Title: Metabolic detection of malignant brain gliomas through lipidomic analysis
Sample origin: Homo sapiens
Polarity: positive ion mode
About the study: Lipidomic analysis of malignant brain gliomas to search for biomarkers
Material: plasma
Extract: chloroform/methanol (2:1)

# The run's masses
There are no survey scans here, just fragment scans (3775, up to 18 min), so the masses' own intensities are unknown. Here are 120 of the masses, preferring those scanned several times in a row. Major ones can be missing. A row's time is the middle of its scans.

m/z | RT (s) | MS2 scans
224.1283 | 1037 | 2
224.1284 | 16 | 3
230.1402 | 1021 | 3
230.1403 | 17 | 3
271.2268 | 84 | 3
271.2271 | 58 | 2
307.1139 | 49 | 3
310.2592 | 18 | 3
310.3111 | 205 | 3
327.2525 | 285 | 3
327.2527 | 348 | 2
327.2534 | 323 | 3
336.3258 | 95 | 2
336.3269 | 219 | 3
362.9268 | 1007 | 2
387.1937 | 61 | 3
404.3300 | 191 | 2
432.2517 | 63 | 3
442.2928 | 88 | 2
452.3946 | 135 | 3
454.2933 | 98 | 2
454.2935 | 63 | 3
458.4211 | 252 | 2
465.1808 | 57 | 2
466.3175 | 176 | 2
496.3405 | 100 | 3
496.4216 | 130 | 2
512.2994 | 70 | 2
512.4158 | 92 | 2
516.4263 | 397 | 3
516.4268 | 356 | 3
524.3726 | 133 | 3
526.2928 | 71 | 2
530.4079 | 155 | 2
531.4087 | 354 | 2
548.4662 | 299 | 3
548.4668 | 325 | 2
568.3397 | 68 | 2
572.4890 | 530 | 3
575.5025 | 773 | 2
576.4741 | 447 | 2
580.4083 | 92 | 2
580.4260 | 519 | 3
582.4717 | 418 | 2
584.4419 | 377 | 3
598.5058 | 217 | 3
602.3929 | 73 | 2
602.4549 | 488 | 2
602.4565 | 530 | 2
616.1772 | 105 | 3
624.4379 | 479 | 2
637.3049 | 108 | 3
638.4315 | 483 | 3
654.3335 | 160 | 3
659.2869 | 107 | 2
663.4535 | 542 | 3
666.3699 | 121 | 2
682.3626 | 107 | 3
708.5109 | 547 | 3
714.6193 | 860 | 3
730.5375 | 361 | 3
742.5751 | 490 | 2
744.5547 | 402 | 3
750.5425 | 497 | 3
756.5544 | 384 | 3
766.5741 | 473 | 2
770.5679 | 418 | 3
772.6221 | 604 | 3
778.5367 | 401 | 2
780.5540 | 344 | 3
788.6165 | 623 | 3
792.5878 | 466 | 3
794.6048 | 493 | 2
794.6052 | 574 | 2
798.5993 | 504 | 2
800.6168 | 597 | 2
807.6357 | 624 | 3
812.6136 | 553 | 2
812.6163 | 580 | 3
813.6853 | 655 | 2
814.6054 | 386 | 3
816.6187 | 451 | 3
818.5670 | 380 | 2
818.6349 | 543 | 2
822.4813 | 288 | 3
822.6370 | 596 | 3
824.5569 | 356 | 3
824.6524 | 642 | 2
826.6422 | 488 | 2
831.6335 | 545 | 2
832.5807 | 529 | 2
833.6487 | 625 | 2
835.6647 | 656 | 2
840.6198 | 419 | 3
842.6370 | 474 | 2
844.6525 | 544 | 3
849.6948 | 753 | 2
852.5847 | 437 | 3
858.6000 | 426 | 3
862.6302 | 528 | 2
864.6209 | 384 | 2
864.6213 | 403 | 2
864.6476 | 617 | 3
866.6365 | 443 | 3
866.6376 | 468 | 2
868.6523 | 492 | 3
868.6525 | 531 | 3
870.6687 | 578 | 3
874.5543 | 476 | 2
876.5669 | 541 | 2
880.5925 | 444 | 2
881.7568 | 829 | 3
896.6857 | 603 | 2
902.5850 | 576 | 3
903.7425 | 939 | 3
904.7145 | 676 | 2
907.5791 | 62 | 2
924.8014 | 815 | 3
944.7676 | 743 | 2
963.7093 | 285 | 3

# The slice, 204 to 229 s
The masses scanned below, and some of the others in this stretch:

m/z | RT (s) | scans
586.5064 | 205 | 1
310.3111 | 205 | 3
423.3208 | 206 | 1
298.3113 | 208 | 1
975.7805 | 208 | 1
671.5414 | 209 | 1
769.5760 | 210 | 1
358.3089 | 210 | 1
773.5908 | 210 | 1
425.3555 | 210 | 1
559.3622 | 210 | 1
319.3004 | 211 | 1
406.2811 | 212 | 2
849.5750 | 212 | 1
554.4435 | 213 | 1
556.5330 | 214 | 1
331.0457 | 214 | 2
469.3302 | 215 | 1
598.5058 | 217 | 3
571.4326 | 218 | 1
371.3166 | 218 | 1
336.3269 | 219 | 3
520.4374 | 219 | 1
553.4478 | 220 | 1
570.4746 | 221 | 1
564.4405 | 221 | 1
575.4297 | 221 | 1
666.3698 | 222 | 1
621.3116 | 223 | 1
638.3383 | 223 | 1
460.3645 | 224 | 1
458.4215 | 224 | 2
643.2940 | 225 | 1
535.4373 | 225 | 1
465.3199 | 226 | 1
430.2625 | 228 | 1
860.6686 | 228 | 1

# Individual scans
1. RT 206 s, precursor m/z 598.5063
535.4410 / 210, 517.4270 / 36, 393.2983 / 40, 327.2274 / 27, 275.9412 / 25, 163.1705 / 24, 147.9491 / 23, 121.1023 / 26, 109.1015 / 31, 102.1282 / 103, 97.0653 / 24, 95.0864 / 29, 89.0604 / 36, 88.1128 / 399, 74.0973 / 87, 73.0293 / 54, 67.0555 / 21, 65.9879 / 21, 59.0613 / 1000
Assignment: By mass alone: 102.1282 C6H16N+, 88.1128 C5H14N+, 74.0973 C4H12N+, 73.0293 C3H5O2+, 59.0613 C2H7N2+.

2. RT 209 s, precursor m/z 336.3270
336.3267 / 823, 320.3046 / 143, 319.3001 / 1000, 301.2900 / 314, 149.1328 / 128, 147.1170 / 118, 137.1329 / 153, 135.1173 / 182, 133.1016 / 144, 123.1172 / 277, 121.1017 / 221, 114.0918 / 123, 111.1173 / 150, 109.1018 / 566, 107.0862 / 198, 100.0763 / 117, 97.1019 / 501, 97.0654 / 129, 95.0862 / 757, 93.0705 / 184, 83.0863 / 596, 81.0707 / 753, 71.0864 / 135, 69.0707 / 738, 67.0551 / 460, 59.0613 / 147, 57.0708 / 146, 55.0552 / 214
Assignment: Tentatively the lipid FA 22:2 amide (C22H41NO, [M+H]+). Confidence 0.92.
Peak assignments:
- 336.3267 precursor
- 319.3001 C22H39O+ loss of NH3
- 301.2900 C22H37+ loss of H2O + NH3
- 149.1328 C11H17+
- 147.1170 C11H15+
- 137.1329 C10H17+
- 135.1173 C10H15+
- 133.1016 C10H13+
- 123.1172 C9H15+
- 121.1017 C9H13+
- 114.0918 C6H12NO+
- 111.1173 C8H15+
- 109.1018 C8H13+
- 107.0862 C8H11+
- 100.0763 C5H10NO+
- 97.1019 C7H13+
- 97.0654 C6H9O+
- 95.0862 C7H11+
- 93.0705 C7H9+
- 83.0863 C6H11+
- 81.0707 C6H9+
- 71.0864 C5H11+
- 69.0707 C5H9+
- 67.0551 C5H7+
- 57.0708 C4H9+
- 55.0552 C4H7+

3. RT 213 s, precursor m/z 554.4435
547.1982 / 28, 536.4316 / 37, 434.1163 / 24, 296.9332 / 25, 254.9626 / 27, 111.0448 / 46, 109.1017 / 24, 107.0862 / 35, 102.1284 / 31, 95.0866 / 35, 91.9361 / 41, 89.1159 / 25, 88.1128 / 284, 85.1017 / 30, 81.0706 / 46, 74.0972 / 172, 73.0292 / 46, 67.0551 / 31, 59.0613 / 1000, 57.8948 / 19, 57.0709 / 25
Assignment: By mass alone: 88.1128 C5H14N+, 74.0972 C4H12N+, 59.0613 C2H7N2+.

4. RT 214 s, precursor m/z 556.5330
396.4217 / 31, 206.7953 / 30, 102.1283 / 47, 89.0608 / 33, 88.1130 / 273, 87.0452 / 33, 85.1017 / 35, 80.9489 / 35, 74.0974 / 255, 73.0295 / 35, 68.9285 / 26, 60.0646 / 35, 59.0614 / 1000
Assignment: By mass alone: 88.1130 C5H14N+, 74.0974 C4H12N+, 59.0614 C2H7N2+.

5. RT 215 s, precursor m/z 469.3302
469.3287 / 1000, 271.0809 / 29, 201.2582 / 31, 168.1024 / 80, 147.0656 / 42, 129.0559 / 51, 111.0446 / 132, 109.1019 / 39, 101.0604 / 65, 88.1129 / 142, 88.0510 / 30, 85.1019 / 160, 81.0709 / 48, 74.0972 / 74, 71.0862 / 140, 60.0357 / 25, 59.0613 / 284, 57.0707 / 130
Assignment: Best ion formula, uncertain: C28H46NaO4+. Another ion of the same compound would help confirm this. Confidence 0.75.
Peak assignments:
- 469.3287 precursor
- 147.0656 C6H11O4+
- 129.0559 C6H9O3+
- 111.0446 C6H7O2+
- 109.1019 C8H13+
- 101.0604 C5H9O2+
- 85.1019 C6H13+
- 81.0709 C6H9+
- 71.0862 C5H11+
- 57.0707 C4H9+

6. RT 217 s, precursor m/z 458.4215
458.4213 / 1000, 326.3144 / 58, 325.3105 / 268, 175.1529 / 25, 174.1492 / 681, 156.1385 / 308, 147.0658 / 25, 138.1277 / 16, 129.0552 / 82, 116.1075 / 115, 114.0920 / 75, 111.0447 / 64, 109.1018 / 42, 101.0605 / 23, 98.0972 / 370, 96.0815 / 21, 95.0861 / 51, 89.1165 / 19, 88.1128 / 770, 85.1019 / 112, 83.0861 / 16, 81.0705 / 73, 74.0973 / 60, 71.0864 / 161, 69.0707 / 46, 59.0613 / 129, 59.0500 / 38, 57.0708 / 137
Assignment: Composition C27H56NO4+; not identified further. Confidence 0.97. Likely class: Fatty Acyls.
Peak assignments:
- 458.4213 precursor
- 325.3105 C21H41O2+
- 174.1492 C9H20NO2+
- 156.1385 C9H18NO+
- 129.0552 C6H9O3+
- 116.1075 C6H14NO+
- 114.0920 C6H12NO+
- 111.0447 C6H7O2+
- 109.1018 C8H13+
- 98.0972 C6H12N+
- 95.0861 C7H11+
- 88.1128 C5H14N+
- 85.1019 C6H13+
- 81.0705 C6H9+
- 74.0973 C4H12N+
- 71.0864 C5H11+
- 69.0707 C5H9+
- 59.0500 C3H7O+
- 57.0708 C4H9+

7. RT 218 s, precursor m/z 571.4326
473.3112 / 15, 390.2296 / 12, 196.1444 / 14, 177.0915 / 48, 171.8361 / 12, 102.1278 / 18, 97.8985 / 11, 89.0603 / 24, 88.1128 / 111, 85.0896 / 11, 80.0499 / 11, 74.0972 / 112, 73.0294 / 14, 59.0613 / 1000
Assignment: Best ion formula, uncertain: C31H59N2O7+. Another ion of the same compound would help confirm this. Confidence 0.69.
Peak assignments:
- 177.0915 C11H13O2+
- 88.1128 C5H14N+
- 74.0972 C4H12N+
- 59.0613 C2H7N2+

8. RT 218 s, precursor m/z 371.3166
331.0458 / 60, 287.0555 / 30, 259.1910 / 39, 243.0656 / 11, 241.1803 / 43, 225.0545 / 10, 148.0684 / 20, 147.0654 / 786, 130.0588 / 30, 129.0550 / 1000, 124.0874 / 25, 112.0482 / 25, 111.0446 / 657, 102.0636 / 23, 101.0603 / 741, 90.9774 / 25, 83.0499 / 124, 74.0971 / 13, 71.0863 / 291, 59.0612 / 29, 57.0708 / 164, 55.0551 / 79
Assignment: [M+H]+ of Di(2-ethylhexyl) adipate (C22H42O4); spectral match. CCCCC(CC)COC(=O)CCCCC(=O)OCC(CC)CCCC A positional isomer or stereoisomer could give the same spectrum.
Peak assignments:
- 259.1910 C14H27O4+ (*OC(=O)CCCCC(=O)OCC(CC)CCCC)
- 241.1803 C14H25O3+ (*C(=O)CCCCC(=O)OCC(CC)CCCC)
- 147.0654 C6H11O4+
- 129.0550 C6H9O3+
- 111.0446 C6H7O2+
- 101.0603 C5H9O2+
- 83.0499 C5H7O+
- 71.0863 C5H11+
- 57.0708 C4H9+ (*CCCC)
- 55.0551 C4H7+

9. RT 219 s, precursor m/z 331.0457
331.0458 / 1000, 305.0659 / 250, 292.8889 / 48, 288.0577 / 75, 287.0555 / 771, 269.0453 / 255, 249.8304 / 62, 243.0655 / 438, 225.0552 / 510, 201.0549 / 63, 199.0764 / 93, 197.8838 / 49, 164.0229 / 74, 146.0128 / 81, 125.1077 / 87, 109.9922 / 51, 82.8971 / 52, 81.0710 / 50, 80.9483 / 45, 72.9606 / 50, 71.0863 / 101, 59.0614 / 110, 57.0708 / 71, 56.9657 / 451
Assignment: Losses from the precursor: CO2 to 287.0555. By mass alone: 125.1077 C7H13N2+, 81.0710 C6H9+, 71.0863 C5H11+, 59.0614 C2H7N2+, 57.0708 C4H9+.

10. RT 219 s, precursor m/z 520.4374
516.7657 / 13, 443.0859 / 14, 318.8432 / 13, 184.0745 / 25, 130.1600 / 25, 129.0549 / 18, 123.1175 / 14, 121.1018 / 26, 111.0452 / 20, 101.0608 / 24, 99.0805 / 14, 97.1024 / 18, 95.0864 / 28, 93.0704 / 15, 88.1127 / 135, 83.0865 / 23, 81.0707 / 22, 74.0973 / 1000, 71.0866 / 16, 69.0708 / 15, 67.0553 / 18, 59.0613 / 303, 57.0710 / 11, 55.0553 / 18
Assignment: By mass alone: 88.1127 C5H14N+, 74.0973 C4H12N+, 59.0613 C2H7N2+.

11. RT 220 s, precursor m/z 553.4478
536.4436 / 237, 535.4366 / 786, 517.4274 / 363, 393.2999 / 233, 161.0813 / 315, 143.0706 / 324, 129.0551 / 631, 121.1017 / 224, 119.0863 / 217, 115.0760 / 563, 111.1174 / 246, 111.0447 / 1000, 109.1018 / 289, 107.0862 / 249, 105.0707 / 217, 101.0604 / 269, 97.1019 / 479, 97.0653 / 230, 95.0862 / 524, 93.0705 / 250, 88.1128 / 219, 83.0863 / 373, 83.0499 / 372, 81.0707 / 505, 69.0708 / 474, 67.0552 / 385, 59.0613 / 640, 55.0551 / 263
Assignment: Losses from the precursor: 2 H2O to 517.4274. By mass alone: 121.1017 C9H13+, 119.0863 C9H11+, 111.1174 C8H15+, 109.1018 C8H13+, 107.0862 C8H11+, 105.0707 C8H9+, 97.1019 C7H13+, 95.0862 C7H11+, 93.0705 C7H9+, 88.1128 C5H14N+, 83.0863 C6H11+, 83.0499 C5H7O+, 81.0707 C6H9+, 69.0708 C5H9+, 67.0552 C5H7+, 59.0613 C2H7N2+, 55.0551 C4H7+.

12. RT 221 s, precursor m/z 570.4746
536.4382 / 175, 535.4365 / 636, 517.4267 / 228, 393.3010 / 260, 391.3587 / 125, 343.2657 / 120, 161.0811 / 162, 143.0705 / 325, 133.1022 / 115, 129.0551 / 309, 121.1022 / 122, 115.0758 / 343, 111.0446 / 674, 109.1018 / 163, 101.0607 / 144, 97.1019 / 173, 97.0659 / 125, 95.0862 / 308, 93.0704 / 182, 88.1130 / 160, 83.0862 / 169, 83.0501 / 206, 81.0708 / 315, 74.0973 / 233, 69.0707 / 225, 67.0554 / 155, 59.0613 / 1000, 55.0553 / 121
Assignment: By mass alone: 133.1022 C10H13+, 121.1022 C9H13+, 109.1018 C8H13+, 101.0607 C5H9O2+, 97.1019 C7H13+, 97.0659 C6H9O+, 95.0862 C7H11+, 93.0704 C7H9+, 88.1130 C5H14N+, 83.0862 C6H11+, 83.0501 C5H7O+, 81.0708 C6H9+, 74.0973 C4H12N+, 69.0707 C5H9+, 67.0554 C5H7+, 59.0613 C2H7N2+, 55.0553 C4H7+.

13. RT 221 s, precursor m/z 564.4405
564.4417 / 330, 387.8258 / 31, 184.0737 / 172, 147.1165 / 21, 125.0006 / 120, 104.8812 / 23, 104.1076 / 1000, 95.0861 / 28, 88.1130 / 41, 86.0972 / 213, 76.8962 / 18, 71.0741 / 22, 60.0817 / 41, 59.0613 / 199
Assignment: C30H63NO6P+; most likely C30H62NO6P as [M+H]+. No structure assigned. Confidence 0.93.
Peak assignments:
- 564.4417 precursor
- 184.0737 C5H15NO4P+
- 125.0006 C2H6O4P+
- 104.1076 C5H14NO+
- 88.1130 C5H14N+
- 86.0972 C5H12N+
- 60.0817 C3H10N+

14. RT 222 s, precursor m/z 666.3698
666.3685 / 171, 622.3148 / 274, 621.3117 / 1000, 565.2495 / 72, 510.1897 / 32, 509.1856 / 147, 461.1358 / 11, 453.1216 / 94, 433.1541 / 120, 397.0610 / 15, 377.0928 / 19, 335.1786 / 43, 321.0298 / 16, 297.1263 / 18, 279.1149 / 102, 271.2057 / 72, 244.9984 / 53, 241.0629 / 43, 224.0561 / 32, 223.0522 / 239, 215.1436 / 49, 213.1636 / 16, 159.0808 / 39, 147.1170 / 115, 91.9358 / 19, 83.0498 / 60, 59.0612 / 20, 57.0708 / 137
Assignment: Losses from the precursor: C2H7N to 621.3117. By mass alone: 147.1170 C11H15+, 83.0498 C5H7O+, 57.0708 C4H9+.

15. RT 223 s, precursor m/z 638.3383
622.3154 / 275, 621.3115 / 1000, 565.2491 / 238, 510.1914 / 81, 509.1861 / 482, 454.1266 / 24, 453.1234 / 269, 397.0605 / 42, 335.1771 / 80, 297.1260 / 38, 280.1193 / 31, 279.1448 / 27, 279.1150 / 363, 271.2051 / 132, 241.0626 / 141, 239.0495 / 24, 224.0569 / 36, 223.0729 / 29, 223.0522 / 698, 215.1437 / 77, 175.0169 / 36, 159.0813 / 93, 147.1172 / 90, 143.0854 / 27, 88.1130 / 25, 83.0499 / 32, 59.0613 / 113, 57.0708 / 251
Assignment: Best ion formula, uncertain: C33H54NO7P2+. Confidence 0.67.
Peak assignments:
- 621.3115 C33H51O7P2+ loss of NH3
- 565.2491 C29H43O7P2+ loss of C4H11N
- 509.1861 C25H35O7P2+
- 453.1234 C21H27O7P2+
- 397.0605 C17H19O7P2+
- 241.0626 C11H14O4P+
- 223.0522 C11H12O3P+
- 215.1437 C15H19O+
- 159.0813 C11H11O+
- 147.1172 C11H15+
- 57.0708 C4H9+
Chance of each structure for C33H50O7P2 [M+NH4]+:
- 0.45 CC(C)(C)c1ccc(OP2OCC3(CO2)COP(=O)(Oc2ccc(C(C)(C)C)cc2C(C)(C)C)OC3)c(C(C)(C)C)c1
- 0.55 other

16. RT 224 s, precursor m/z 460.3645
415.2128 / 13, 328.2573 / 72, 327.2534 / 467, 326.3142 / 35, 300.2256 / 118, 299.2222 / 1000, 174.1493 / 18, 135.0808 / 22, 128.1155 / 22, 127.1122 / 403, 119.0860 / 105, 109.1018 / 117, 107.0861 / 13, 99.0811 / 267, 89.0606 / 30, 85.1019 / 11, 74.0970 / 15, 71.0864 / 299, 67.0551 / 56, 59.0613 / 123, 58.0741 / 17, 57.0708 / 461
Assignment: Best ion formula, uncertain: C25H50NO6+.
Peak assignments:
- 327.2534 C19H35O4+
- 299.2222 C17H31O4+
- 127.1122 C8H15O+
- 119.0860 C9H11+
- 109.1018 C8H13+
- 99.0811 C6H11O+
- 71.0864 C5H11+
- 67.0551 C5H7+
- 57.0708 C4H9+

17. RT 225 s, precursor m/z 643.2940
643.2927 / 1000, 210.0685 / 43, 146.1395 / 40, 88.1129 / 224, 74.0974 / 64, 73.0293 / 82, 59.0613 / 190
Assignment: Best ion formula, uncertain: C33H50NaO7P2+. Another ion of the same compound would help confirm this.

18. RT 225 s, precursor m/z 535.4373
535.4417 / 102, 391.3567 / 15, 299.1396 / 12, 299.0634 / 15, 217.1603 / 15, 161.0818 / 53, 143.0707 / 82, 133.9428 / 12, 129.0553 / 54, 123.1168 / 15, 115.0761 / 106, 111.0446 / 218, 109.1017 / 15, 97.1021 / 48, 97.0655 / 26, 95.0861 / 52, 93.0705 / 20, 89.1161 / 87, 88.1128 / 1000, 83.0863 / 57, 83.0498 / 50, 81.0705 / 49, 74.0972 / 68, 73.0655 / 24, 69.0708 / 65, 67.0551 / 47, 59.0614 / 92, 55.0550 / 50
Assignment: By mass alone: 95.0861 C7H11+, 88.1128 C5H14N+, 83.0863 C6H11+, 74.0972 C4H12N+, 69.0708 C5H9+, 59.0614 C2H7N2+, 55.0550 C4H7+.

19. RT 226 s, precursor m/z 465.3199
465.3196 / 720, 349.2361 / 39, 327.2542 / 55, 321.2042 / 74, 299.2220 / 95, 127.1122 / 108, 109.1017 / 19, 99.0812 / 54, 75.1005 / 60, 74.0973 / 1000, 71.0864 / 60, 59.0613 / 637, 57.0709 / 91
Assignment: Best ion formula, uncertain: C25H46NaO6+. Much of the strong signal is not assigned to this ion.

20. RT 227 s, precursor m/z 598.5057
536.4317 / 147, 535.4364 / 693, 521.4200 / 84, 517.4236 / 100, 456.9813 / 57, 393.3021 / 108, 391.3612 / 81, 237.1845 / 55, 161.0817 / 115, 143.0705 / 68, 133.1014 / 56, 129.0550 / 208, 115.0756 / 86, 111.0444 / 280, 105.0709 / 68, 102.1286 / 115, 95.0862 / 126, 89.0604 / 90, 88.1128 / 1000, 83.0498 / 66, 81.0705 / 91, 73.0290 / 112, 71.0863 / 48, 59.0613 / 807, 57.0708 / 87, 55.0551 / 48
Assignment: By mass alone: 133.1014 C10H13+, 105.0709 C8H9+, 102.1286 C6H16N+, 95.0862 C7H11+, 89.0604 C4H9O2+, 88.1128 C5H14N+, 83.0498 C5H7O+, 81.0705 C6H9+, 73.0290 C3H5O2+, 59.0613 C2H7N2+, 57.0708 C4H9+.

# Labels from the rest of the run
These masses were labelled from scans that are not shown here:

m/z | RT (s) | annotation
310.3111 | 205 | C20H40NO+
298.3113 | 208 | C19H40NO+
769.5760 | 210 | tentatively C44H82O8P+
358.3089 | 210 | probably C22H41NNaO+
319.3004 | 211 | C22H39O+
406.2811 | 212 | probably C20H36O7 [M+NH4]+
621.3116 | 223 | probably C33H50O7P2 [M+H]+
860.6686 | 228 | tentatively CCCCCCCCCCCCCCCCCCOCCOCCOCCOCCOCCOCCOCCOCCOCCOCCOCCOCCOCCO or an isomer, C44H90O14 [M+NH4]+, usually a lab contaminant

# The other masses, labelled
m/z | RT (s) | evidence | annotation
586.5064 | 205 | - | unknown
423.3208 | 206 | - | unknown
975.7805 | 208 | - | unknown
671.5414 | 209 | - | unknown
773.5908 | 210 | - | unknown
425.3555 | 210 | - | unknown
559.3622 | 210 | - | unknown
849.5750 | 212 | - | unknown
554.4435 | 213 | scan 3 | unknown
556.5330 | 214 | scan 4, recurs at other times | unknown (perhaps background, or a peak's tail)
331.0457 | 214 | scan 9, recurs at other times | unknown (perhaps background, or a peak's tail)
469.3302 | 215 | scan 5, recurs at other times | tentatively C28H46NaO4+ (perhaps background, or a peak's tail)
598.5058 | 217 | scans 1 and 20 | unknown
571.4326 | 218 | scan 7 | tentatively C31H59N2O7+
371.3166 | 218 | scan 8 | putatively Di(2-ethylhexyl) adipate, C22H42O4 [M+H]+, usually a lab contaminant
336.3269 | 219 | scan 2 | tentatively FA 22:2 amide, C22H41NO [M+H]+, usually a lab contaminant
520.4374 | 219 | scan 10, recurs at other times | unknown (perhaps background, or a peak's tail)
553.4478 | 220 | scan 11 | unknown
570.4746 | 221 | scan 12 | unknown
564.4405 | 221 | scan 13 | probably C30H62NO6P [M+H]+
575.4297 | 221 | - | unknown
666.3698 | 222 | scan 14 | unknown
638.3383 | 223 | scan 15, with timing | probably [M+NH4]+ of the molecule that gives 621.3116 (C33H50O7P2)
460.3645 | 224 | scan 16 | tentatively C25H50NO6+
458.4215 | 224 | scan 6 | C27H56NO4+
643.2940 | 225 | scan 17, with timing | probably [M+Na]+ of the molecule that gives 621.3116 (C33H50O7P2)
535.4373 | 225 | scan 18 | unknown
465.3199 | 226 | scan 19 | tentatively C25H46NaO6+ (the spectrum may be mixed)
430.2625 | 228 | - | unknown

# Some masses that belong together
- At 223 s, 3 masses probably come from one molecule, C33H50O7P2: 621.3116 [M+H]+, 643.2940 [M+Na]+ and 638.3383 [M+NH4]+.